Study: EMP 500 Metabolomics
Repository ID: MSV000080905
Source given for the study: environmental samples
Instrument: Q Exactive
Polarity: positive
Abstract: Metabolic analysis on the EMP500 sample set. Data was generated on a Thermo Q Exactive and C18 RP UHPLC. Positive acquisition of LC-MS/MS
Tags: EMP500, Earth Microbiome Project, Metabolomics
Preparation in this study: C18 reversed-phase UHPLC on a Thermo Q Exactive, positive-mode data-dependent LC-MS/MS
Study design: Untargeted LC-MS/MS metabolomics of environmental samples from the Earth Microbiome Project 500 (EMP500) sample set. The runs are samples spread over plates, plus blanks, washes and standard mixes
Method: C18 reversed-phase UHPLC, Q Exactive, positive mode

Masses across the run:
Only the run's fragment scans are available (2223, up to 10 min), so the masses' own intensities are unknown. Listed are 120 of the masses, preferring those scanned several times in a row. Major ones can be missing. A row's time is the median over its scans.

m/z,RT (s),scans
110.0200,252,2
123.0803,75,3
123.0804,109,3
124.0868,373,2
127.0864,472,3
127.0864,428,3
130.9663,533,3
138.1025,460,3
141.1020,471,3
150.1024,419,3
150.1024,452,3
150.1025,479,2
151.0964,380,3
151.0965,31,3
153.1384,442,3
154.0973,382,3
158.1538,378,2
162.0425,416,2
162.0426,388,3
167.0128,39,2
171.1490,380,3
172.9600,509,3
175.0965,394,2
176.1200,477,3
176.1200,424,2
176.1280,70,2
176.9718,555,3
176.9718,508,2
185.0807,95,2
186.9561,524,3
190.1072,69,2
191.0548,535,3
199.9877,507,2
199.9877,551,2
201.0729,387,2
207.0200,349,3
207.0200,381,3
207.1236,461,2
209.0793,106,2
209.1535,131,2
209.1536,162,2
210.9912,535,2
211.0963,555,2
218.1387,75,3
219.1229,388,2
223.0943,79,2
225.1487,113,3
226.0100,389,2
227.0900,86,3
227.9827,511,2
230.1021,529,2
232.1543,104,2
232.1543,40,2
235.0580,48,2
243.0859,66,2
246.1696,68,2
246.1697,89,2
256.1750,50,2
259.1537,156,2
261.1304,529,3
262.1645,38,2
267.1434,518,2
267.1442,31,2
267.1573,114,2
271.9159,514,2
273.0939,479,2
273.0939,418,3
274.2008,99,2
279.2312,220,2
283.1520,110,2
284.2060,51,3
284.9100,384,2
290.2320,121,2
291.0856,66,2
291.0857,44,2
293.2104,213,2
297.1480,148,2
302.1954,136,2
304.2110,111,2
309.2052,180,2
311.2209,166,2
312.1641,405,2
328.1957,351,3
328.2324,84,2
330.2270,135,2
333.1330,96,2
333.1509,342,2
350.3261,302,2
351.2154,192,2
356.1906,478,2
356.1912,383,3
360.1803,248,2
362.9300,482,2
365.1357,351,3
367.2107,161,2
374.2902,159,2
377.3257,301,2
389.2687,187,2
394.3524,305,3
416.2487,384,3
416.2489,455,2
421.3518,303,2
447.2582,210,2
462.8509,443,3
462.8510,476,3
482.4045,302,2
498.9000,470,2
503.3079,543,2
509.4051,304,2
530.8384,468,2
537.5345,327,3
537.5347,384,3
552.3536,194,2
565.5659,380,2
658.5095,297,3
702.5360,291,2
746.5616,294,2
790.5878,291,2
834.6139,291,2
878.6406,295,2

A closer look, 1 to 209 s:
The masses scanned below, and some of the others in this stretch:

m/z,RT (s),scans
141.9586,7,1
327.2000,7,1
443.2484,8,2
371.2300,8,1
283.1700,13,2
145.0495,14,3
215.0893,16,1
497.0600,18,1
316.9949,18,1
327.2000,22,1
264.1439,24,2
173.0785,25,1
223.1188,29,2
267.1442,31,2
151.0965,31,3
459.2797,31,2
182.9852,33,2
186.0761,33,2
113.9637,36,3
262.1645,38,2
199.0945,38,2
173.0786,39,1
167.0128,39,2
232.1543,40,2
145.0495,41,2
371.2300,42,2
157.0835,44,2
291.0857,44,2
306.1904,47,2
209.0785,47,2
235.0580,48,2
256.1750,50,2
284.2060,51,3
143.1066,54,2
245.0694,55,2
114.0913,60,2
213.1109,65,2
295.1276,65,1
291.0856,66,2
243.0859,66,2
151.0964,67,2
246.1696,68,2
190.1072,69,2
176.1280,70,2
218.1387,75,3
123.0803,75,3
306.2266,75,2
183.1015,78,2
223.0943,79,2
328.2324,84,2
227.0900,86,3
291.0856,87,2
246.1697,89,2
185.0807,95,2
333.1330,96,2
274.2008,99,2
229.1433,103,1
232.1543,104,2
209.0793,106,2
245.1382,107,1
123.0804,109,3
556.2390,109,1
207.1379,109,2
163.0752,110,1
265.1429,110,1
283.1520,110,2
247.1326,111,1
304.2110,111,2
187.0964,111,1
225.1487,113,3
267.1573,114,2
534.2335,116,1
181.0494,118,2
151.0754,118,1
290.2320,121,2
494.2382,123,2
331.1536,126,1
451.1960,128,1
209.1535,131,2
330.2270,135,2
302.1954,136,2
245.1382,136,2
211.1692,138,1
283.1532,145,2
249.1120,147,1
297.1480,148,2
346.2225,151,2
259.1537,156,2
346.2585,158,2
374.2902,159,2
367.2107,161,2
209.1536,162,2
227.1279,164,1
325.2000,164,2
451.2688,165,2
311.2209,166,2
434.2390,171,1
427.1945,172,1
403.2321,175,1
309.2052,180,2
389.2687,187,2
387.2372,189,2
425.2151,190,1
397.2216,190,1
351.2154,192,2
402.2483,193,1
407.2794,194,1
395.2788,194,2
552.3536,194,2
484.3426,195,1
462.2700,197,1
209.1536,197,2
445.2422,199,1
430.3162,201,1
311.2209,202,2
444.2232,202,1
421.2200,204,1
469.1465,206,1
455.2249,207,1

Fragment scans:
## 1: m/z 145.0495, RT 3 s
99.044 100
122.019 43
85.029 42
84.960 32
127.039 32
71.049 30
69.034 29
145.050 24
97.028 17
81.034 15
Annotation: Ion formula probably C6H9O4+.
Annotated peaks:
  69.034 C4H5O+ (loss of C2H4O3)
  71.049 C4H7O+ (loss of C2H2O3)
  81.034 C5H5O+ (loss of CH2O2 + H2O)
  85.029 C4H5O2+ (loss of C2H4O2)
  97.028 C5H5O2+ (loss of CH4O2)
  99.044 C5H7O2+ (loss of CH2O2)
  127.039 C6H7O3+ (loss of H2O)
  145.050 C6H9O4+ precursor

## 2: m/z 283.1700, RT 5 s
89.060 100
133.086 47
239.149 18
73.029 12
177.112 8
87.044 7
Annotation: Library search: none. Formula: undetermined. Low-mass fragments fit 133.086 C6H13O3+, 89.060 C4H9O2+, 87.044 C4H7O2+, 73.029 C3H5O2+. Possible markers: 133.086 (polyethylene glycol unit), 89.060 (polyethylene glycol unit).

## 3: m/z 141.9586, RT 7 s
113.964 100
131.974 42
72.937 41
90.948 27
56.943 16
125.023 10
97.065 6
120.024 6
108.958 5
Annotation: Likely inorganic or metal-containing ion.

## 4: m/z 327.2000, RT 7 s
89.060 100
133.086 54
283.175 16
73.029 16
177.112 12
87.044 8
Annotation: [M+H]+ of C14H30O8, probably heptaethylene glycol, OCCOCCOCCOCCOCCOCCOCCO.
Chance of each structure for C14H30O8 [M+H]+:
  heptaethylene glycol, OCCOCCOCCOCCOCCOCCOCCO 74%
  something else 26%
Annotated peaks:
  73.029 C3H5O2+
  87.044 C4H7O2+
  89.060 C4H9O2+
  133.086 C6H13O3+
  177.112 C8H17O4+
  283.175 C12H27O7+ (loss of C2H4O)

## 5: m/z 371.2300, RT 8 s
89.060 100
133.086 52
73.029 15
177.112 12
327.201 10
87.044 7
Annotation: Likely Octaethylene glycol, OCCOCCOCCOCCOCCOCCOCCOCCO or a close isomer (C16H34O9, [M+H]+).
Chance of each structure for C16H34O9 [M+H]+:
  Octaethylene glycol, OCCOCCOCCOCCOCCOCCOCCOCCO 46%
  something else 54%
Annotated peaks:
  73.029 C3H5O2+
  87.044 C4H7O2+
  89.060 C4H9O2+
  133.086 C6H13O3+
  177.112 C8H17O4+
  327.201 C14H31O8+ (loss of C2H4O)

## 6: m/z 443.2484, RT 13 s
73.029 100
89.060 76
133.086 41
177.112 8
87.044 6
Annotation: Likely formula C19H38O11 ([M+H]+, ion C19H39O11+).
Chance of each structure for C19H38O11 [M+H]+:
  O=COCCOCCOCCOCCOCCOCCOCCOCCOCCO (in silico) 17%
  O=C(O)CCOCCOCCOCCOCCOCCOCCOCCOCCO 5%
  something else 78%
Annotated peaks:
  73.029 C3H5O2+
  87.044 C4H7O2+
  89.060 C4H9O2+
  133.086 C6H13O3+
  177.112 C8H17O4+

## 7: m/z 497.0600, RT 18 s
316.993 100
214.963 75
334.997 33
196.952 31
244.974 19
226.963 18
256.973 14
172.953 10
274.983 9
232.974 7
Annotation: Likely inorganic or metal-containing ion.

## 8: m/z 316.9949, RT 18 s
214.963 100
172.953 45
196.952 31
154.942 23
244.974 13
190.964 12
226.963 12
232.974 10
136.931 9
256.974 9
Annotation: Likely inorganic or metal-containing ion.

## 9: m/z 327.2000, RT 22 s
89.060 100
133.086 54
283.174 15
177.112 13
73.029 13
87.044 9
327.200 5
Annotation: [M+H]+ of C14H30O8, probably heptaethylene glycol, OCCOCCOCCOCCOCCOCCOCCO. Likely class: Organooxygen compounds.
Chance of each structure for C14H30O8 [M+H]+:
  heptaethylene glycol, OCCOCCOCCOCCOCCOCCOCCO 74%
  something else 26%
Annotated peaks:
  73.029 C3H5O2+
  87.044 C4H7O2+
  89.060 C4H9O2+
  133.086 C6H13O3+
  177.112 C8H17O4+
  283.174 C12H27O7+ (loss of C2H4O)
  327.200 C14H31O8+ precursor

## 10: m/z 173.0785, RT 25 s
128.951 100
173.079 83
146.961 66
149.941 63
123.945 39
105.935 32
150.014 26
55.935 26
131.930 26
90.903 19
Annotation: Likely inorganic or metal-containing ion.

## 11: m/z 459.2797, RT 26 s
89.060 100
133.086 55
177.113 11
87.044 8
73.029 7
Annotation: [M+H]+ of C20H42O11; best candidate, uncertain: decaethylene glycol, OCCOCCOCCOCCOCCOCCOCCOCCOCCOCCO. Likely class: Organooxygen compounds.
Chance of each structure for C20H42O11 [M+H]+:
  decaethylene glycol, OCCOCCOCCOCCOCCOCCOCCOCCOCCOCCO 67%
  something else 33%
Annotated peaks:
  73.029 C3H5O2+
  87.044 C4H7O2+
  89.060 C4H9O2+
  133.086 C6H13O3+
  177.113 C8H17O4+

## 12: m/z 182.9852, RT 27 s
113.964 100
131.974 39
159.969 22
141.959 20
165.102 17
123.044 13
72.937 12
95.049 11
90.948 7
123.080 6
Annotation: Reads as iron adduct ion (FeC5H7N2O2+).

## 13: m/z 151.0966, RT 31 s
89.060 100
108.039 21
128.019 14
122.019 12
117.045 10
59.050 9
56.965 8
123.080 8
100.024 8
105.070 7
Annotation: Likely formula C6H14O4 ([M+H]+, ion C6H15O4+).
Chance of each structure for C6H14O4 [M+H]+:
  Triethylene glycol, OCCOCCOCCO 47%
  something else 53%
Annotated peaks:
  59.050 C3H7O+ (loss of C3H8O3)
  89.060 C4H9O2+ (loss of C2H6O2)

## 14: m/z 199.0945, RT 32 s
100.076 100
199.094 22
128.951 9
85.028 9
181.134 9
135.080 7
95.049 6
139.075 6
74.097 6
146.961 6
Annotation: Ion formula probably C8H16NaO4+. Another ion of the same compound would help confirm this. Some main peaks are unassigned, so the spectrum may be mixed.

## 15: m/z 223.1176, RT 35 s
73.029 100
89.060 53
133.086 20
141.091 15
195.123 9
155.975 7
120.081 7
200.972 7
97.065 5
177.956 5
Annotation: [M+H]+ of C9H18O6; a weak lead is 2-[2-[2-(2-hydroxyethoxy)ethoxy]ethoxy]ethyl formate, O=COCCOCCOCCOCCO or something close to it.
Chance of each structure for C9H18O6 [M+H]+:
  2-[2-[2-(2-hydroxyethoxy)ethoxy]ethoxy]ethyl formate, O=COCCOCCOCCOCCO 43%
  something else 57%
Annotated peaks:
  73.029 C3H5O2+
  89.060 C4H9O2+
  97.065 C6H9O+
  133.086 C6H13O3+ (loss of C3H6O3)
  141.091 C8H13O2+
  195.123 C8H19O5+ (loss of CO)

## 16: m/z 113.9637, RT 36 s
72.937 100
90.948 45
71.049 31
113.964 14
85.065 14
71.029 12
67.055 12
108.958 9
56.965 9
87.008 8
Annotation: Reads as iron adduct ion (FeC2H4NO+). This scan alone may not settle the call.

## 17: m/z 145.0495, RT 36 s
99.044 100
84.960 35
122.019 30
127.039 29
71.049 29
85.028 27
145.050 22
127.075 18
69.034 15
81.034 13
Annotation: Ion formula probably C6H9O4+.
Annotated peaks:
  69.034 C4H5O+ (loss of C2H4O3)
  71.049 C4H7O+ (loss of C2H2O3)
  81.034 C5H5O+ (loss of CH2O2 + H2O)
  85.028 C4H5O2+ (loss of C2H4O2)
  99.044 C5H7O2+ (loss of CH2O2)
  127.039 C6H7O3+ (loss of H2O)
  145.050 C6H9O4+ precursor

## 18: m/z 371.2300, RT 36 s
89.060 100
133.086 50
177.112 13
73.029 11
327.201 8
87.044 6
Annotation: Likely Octaethylene glycol, OCCOCCOCCOCCOCCOCCOCCOCCO or a close isomer (C16H34O9, [M+H]+).
Chance of each structure for C16H34O9 [M+H]+:
  Octaethylene glycol, OCCOCCOCCOCCOCCOCCOCCOCCO 46%
  something else 54%
Annotated peaks:
  73.029 C3H5O2+
  87.044 C4H7O2+
  89.060 C4H9O2+
  133.086 C6H13O3+
  177.112 C8H17O4+
  327.201 C14H31O8+ (loss of C2H4O)

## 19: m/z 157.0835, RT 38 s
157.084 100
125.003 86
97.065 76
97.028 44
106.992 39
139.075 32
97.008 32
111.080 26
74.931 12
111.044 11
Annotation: Ion formula probably C6H14NaO3+. This scan alone may not settle the call.

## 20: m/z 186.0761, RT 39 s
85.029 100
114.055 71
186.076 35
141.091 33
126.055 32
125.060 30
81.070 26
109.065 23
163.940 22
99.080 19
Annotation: Ion formula probably C8H12NO4+.
Annotated peaks:
  81.070 C6H9+
  85.029 C4H5O2+
  99.080 C6H11O+ (loss of C2HNO3)
  109.065 C7H9O+ (loss of CH3NO3)
  114.055 C5H8NO2+ (loss of C3H4O2)
  125.060 C7H9O2+ (loss of CH3NO2)
  126.055 C6H8NO2+ (loss of C2H4O2)
  186.076 C8H12NO4+ precursor

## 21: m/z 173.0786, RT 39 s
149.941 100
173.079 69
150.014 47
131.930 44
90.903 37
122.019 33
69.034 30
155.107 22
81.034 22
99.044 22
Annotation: Ion formula probably C6H14NaO4+. Some main peaks are unassigned, so the spectrum may be mixed.

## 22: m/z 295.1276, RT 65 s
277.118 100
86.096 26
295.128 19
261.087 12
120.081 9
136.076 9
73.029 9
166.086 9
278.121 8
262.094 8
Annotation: Ion formula probably C12H20N2NaO5+. Another ion of the same compound would help confirm this.

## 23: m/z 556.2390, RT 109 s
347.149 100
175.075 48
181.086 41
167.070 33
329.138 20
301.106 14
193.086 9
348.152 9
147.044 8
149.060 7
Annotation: Likely formula C26H34O12 ([M+NH4]+, ion C26H38NO12+). Likely class: 2-arylbenzofuran flavonoids.
Annotated peaks:
  147.044 C9H7O2+
  149.060 C9H9O2+
  167.070 C9H11O3+
  175.075 C11H11O2+
  181.086 C10H13O3+
  193.086 C11H13O3+
  301.106 C17H17O5+
  329.138 C19H21O5+
  347.149 C19H23O6+

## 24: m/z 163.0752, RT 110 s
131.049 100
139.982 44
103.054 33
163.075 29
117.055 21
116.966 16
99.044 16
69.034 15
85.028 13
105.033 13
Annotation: Ion formula C10H11O2+; adduct and structure open. Possibly formed in the source.
Annotated peaks:
  69.034 C4H5O+ (loss of C6H6O)
  85.028 C4H5O2+ (loss of C6H6)
  99.044 C5H7O2+ (loss of C5H4)
  103.054 C8H7+ (loss of C2H4O2)
  105.033 C7H5O+ (loss of C3H6O)
  131.049 C9H7O+ (loss of CH4O)
  163.075 C10H11O2+ precursor

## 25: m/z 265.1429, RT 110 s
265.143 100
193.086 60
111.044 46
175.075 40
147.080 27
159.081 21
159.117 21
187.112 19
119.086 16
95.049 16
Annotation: Ion formula C15H21O4+; adduct and structure open.
Annotated peaks:
  95.049 C6H7O+
  111.044 C6H7O2+
  119.086 C9H11+
  147.080 C10H11O+
  159.081 C11H11O+
  159.117 C12H15+
  175.075 C11H11O2+ (loss of C4H10O2)
  187.112 C13H15O+ (loss of C2H6O3)
  193.086 C11H13O3+ (loss of C4H8O)
  265.143 C15H21O4+ precursor

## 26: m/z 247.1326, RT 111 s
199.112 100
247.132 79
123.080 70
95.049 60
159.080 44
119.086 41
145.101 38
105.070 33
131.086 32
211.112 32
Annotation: Ion formula C15H19O3+; adduct and structure open.
Annotated peaks:
  95.049 C6H7O+
  105.070 C8H9+
  119.086 C9H11+
  123.080 C8H11O+
  131.086 C10H11+
  145.101 C11H13+
  159.080 C11H11O+ (loss of C4H8O2)
  199.112 C14H15O+ (loss of CH4O2)
  211.112 C15H15O+ (loss of 2 H2O)
  247.132 C15H19O3+ precursor

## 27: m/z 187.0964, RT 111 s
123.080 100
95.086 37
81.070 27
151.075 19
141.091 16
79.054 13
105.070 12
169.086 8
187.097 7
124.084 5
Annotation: Ion formula C9H15O4+; adduct and structure open.
Annotated peaks:
  79.054 C6H7+
  81.070 C6H9+
  95.086 C7H11+ (loss of C2H4O4)
  105.070 C8H9+
  123.080 C8H11O+ (loss of CH2O2 + H2O)
  141.091 C8H13O2+ (loss of CH2O2)
  151.075 C9H11O2+ (loss of 2 H2O)
  169.086 C9H13O3+ (loss of H2O)
  187.097 C9H15O4+ precursor

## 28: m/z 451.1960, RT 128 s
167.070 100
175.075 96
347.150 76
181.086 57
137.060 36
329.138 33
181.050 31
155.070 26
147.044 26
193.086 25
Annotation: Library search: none. Formula: undetermined. Low-mass fragments fit 155.070 C8H11O3+.

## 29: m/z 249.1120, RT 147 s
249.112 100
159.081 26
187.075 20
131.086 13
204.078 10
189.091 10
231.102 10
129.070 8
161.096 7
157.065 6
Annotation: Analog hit: 1-[3-hydroxy-2-(2-hydroxypropan-2-yl)-2,3-dihydro-1-benzofuran-5-yl]ethanone | CC(=O)c1ccc2c(c1)C(O)C(C(C)(C)O)O2 | [M+H-H2O]+ | delta +30.0106 | +CH2O. That gives C14H17O4+. The scaffold is a hypothesis.
Annotated peaks:
  129.070 C10H9+
  131.086 C10H11+
  157.065 C11H9O+ (loss of C3H8O3)
  159.081 C11H11O+ (loss of C3H6O3)
  161.096 C11H13O+ (loss of C3H4O3)
  187.075 C12H11O2+ (loss of C2H6O2)
  189.091 C12H13O2+ (loss of C2H4O2)
  204.078 C12H12O3+•
  231.102 C14H15O3+ (loss of H2O)
  249.112 C14H17O4+ precursor

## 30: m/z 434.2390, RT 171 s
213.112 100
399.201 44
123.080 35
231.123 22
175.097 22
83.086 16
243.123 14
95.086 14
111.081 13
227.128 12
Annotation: Likely formula C20H32O9 ([M+NH4]+, ion C20H36NO9+).
Annotated peaks:
  83.086 C6H11+
  95.086 C7H11+
  111.081 C7H11O+
  123.080 C8H11O+
  175.097 C8H15O4+
  213.112 C11H17O4+
  227.128 C12H19O4+
  231.123 C11H19O5+
  243.123 C12H19O5+
  399.201 C20H31O8+ (loss of H2O + NH3)

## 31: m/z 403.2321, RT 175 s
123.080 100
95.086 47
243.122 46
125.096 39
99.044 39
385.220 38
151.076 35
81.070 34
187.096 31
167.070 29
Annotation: Best formula C20H34O8 as [M+H]+; not identified further.
Annotated peaks:
  81.070 C6H9+
  95.086 C7H11+
  99.044 C5H7O2+
  123.080 C8H11O+
  125.096 C8H13O+
  151.076 C9H11O2+
  167.070 C9H11O3+
  187.096 C9H15O4+
  243.122 C12H19O5+
  385.220 C20H33O7+ (loss of H2O)

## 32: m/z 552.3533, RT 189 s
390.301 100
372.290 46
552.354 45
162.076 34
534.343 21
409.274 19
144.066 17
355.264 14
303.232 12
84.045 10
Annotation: Ion formula C30H50NO8+; adduct and structure open.
Annotated peaks:
  84.045 C4H6NO+
  144.066 C6H10NO3+
  162.076 C6H12NO4+
  303.232 C20H31O2+
  355.264 C24H35O2+
  372.290 C24H38NO2+
  390.301 C24H40NO3+
  409.274 C27H37O3+
  534.343 C30H48NO7+ (loss of H2O)
  552.354 C30H50NO8+ precursor

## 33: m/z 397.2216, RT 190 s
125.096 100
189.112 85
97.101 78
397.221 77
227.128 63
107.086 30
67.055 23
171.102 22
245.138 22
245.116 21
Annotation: Ion formula probably C21H33O7+. Another ion of the same compound would help confirm this.
Annotated peaks:
  67.055 C5H7+
  97.101 C7H13+
  107.086 C8H11+
  125.096 C8H13O+
  171.102 C9H15O3+
  189.112 C9H17O4+
  227.128 C12H19O4+
  245.138 C12H21O5+
  397.221 C21H33O7+ precursor

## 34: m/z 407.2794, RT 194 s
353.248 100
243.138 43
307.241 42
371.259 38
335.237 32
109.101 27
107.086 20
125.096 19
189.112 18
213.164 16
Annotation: Tentative: 3-alpha-7-beta-12-keto (C24H38O5, [M+H]+), CC(CCC(=O)O)C1CCC2C3C(O)CC4CC(O)CCC4(C)C3CC(=O)C12C, or a close isomer. Class: Steroids and steroid derivatives.
Annotated peaks:
  107.086 C8H11+
  109.101 C8H13+
  213.164 C16H21+
  307.241 C23H31+
  335.237 C24H31O+
  353.248 C24H33O2+ (loss of 3 H2O)
  371.259 C24H35O3+ (loss of 2 H2O)

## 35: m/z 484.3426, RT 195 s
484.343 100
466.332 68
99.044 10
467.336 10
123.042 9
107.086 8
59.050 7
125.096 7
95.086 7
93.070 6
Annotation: Ion formula probably C30H46NO4+.
Annotated peaks:
  59.050 C3H7O+
  93.070 C7H9+
  95.086 C7H11+
  99.044 C5H7O2+
  107.086 C8H11+
  125.096 C8H13O+
  466.332 C30H44NO3+ (loss of H2O)
  484.343 C30H46NO4+ precursor

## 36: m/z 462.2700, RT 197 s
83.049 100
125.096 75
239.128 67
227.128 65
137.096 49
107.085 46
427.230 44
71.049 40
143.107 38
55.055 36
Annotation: Likely formula C22H36O9 ([M+NH4]+, ion C22H40NO9+).
Annotated peaks:
  55.055 C4H7+
  71.049 C4H7O+
  83.049 C5H7O+
  107.085 C8H11+
  125.096 C8H13O+
  137.096 C9H13O+
  143.107 C8H15O2+
  227.128 C12H19O4+
  239.128 C13H19O4+
  427.230 C22H35O8+ (loss of H2O + NH3)

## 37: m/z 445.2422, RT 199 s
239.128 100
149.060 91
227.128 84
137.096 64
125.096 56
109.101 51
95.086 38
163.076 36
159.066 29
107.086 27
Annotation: Comes out with scan 36, and together they fit one molecule, C22H36O9, as [M+NH4]+ there and [M+H]+ here. So this ion is probably C22H37O9+.
Annotated peaks:
  95.086 C7H11+
  107.086 C8H11+
  109.101 C8H13+
  125.096 C8H13O+
  137.096 C9H13O+
  149.060 C9H9O2+
  159.066 C7H11O4+
  163.076 C10H11O2+
  227.128 C12H19O4+
  239.128 C13H19O4+

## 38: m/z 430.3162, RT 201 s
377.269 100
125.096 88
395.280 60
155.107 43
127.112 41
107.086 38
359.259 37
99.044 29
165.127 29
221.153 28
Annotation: Likely formula C23H40O6 ([M+NH4]+, ion C23H44NO6+).
Annotated peaks:
  99.044 C5H7O2+
  107.086 C8H11+
  125.096 C8H13O+
  127.112 C8H15O+
  155.107 C9H15O2+
  165.127 C11H17O+
  221.153 C14H21O2+
  359.259 C23H35O3+
  377.269 C23H37O4+ (loss of 2 H2O + NH3)
  395.280 C23H39O5+ (loss of H2O + NH3)

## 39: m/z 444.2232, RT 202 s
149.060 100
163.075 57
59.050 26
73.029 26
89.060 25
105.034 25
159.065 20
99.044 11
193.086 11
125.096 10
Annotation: Likely formula C21H30O9 ([M+NH4]+, ion C21H34NO9+).
Annotated peaks:
  59.050 C3H7O+
  73.029 C3H5O2+
  89.060 C4H9O2+
  99.044 C5H7O2+
  105.034 C7H5O+
  125.096 C8H13O+
  149.060 C9H9O2+
  159.065 C7H11O4+
  163.075 C10H11O2+
  193.086 C11H13O3+

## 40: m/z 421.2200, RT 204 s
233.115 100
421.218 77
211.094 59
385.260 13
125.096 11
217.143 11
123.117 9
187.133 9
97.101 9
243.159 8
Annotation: Likely formula C21H34O7 ([M+Na]+, ion C21H34NaO7+).
Annotated peaks:
  97.101 C7H13+
  123.117 C9H15+
  125.096 C8H13O+
  187.133 C10H19O3+
  211.094 C9H16NaO4+
  217.143 C11H21O4+
  233.115 C12H18NaO3+
  243.159 C13H23O4+
  421.218 C21H34NaO7+ precursor

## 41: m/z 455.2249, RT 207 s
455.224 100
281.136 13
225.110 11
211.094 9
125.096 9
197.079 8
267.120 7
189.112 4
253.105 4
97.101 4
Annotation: Likely formula C21H36O9 ([M+Na]+, ion C21H36NaO9+).
Annotated peaks:
  97.101 C7H13+
  125.096 C8H13O+
  189.112 C9H17O4+
  197.079 C8H14NaO4+
  211.094 C9H16NaO4+
  225.110 C10H18NaO4+
  253.105 C11H18NaO5+
  267.120 C12H20NaO5+
  281.136 C13H22NaO5+
  455.224 C21H36NaO9+ precursor

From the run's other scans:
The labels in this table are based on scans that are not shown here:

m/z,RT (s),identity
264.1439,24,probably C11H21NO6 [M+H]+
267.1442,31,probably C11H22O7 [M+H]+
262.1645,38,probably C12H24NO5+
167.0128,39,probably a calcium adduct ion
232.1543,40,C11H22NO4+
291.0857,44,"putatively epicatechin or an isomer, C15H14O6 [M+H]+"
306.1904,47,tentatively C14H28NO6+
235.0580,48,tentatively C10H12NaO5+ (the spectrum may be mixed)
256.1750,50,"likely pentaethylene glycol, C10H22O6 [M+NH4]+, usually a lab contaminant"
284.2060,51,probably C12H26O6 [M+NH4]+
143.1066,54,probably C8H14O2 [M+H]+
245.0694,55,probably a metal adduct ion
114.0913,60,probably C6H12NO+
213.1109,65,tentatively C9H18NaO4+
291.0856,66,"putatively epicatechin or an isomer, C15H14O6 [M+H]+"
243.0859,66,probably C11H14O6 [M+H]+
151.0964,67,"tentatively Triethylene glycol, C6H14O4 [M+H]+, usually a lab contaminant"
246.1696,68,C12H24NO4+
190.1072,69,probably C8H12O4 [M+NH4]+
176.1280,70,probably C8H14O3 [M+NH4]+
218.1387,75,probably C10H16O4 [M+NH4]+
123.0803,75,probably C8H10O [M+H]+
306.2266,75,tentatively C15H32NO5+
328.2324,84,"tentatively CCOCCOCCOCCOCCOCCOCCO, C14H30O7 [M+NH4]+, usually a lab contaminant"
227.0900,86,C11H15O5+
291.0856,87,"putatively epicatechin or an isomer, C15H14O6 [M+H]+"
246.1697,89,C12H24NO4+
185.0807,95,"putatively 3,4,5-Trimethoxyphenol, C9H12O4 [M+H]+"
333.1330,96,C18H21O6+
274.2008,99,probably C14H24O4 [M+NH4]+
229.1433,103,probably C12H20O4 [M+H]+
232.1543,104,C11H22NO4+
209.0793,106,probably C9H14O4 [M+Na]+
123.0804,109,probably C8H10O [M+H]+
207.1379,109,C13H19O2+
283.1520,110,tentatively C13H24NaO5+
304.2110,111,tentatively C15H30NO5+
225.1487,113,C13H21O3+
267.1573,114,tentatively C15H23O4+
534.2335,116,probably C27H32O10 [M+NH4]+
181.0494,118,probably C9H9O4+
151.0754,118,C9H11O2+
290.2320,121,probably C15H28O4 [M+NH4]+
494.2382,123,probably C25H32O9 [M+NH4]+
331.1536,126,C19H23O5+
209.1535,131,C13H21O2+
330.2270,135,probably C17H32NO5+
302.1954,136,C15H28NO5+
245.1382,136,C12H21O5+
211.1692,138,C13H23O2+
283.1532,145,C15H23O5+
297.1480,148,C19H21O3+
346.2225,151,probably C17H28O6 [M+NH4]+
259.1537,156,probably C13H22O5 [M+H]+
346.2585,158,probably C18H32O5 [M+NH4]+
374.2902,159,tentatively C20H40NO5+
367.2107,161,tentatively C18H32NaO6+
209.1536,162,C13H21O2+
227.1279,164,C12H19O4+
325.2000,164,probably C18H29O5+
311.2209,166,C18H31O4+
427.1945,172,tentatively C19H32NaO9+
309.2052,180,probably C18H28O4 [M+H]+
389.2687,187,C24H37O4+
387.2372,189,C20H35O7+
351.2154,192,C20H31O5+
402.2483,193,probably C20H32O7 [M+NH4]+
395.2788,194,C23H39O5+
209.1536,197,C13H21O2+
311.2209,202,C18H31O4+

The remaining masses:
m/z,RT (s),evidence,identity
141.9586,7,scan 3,probably an inorganic or metal-containing ion
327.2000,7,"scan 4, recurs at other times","likely heptaethylene glycol, C14H30O8 [M+H]+, usually a lab contaminant (perhaps background, or a peak's tail)"
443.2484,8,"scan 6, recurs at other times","probably C19H38O11 [M+H]+ (perhaps background, or a peak's tail)"
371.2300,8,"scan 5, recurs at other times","likely Octaethylene glycol or an isomer, C16H34O9 [M+H]+, usually a lab contaminant (perhaps background, or a peak's tail)"
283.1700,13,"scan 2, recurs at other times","no label (perhaps background, or a peak's tail)"
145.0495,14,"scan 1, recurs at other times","tentatively C6H9O4+ (perhaps background, or a peak's tail)"
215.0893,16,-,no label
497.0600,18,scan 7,probably an inorganic or metal-containing ion
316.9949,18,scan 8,probably an inorganic or metal-containing ion
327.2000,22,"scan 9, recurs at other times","likely heptaethylene glycol, C14H30O8 [M+H]+, usually a lab contaminant (perhaps background, or a peak's tail)"
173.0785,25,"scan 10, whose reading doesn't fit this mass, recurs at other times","no label (perhaps background, or a peak's tail)"
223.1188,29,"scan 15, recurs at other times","tentatively 2-[2-[2-(2-hydroxyethoxy)ethoxy]ethoxy]ethyl formate or an isomer, C9H18O6 [M+H]+, usually a lab contaminant (perhaps background, or a peak's tail)"
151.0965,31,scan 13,probably C6H14O4 [M+H]+
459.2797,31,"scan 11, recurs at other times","tentatively decaethylene glycol, C20H42O11 [M+H]+, usually a lab contaminant (perhaps background, or a peak's tail)"
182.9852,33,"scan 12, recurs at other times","probably an iron adduct ion (perhaps background, or a peak's tail)"
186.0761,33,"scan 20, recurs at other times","tentatively C8H12NO4+ (perhaps background, or a peak's tail)"
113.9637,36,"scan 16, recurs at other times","probably an iron adduct ion (perhaps background, or a peak's tail)"
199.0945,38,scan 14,tentatively C8H16NaO4+ (the spectrum may be mixed)
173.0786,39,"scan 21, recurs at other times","tentatively C6H14NaO4+ (the spectrum may be mixed) (perhaps background, or a peak's tail)"
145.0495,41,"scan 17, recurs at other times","tentatively C6H9O4+ (perhaps background, or a peak's tail)"
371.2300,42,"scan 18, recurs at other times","likely Octaethylene glycol or an isomer, C16H34O9 [M+H]+, usually a lab contaminant (perhaps background, or a peak's tail)"
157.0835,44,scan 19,tentatively C6H14NaO3+
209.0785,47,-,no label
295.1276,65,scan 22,tentatively C12H20N2NaO5+
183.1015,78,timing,probably [M+H-H2O]+ of the molecule that gives 218.1387 (C10H16O4)
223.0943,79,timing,probably [M+Na]+ of the molecule that gives 218.1387 (C10H16O4)
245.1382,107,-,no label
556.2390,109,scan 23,probably C26H34O12 [M+NH4]+
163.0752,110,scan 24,C10H11O2+
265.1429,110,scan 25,C15H21O4+
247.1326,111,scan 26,C15H19O3+
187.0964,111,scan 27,C9H15O4+
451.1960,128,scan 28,no label
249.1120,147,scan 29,C14H17O4+
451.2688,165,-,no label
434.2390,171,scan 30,probably C20H32O9 [M+NH4]+
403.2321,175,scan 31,probably C20H34O8 [M+H]+
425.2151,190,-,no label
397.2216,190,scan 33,tentatively C21H33O7+
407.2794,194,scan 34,"tentatively 3-alpha-7-beta-12-keto or an isomer, C24H38O5 [M+H]+"
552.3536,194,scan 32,C30H50NO8+
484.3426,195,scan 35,tentatively C30H46NO4+
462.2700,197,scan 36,probably C22H36O9 [M+NH4]+
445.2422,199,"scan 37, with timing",probably [M+H]+ of the molecule that gives 462.2700 (C22H36O9)
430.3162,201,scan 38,probably C23H40O6 [M+NH4]+
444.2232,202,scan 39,probably C21H30O9 [M+NH4]+
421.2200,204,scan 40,probably C21H34O7 [M+Na]+
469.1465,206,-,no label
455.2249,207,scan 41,probably C21H36O9 [M+Na]+

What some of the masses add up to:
- At 75 s, 3 masses probably come from one molecule, C10H16O4: 218.1387 [M+NH4]+, 223.0943 [M+Na]+ and 183.1015 [M+H-H2O]+.
- At 197 s, 2 masses probably come from one molecule, C22H36O9: 462.2700 [M+NH4]+ and 445.2422 [M+H]+.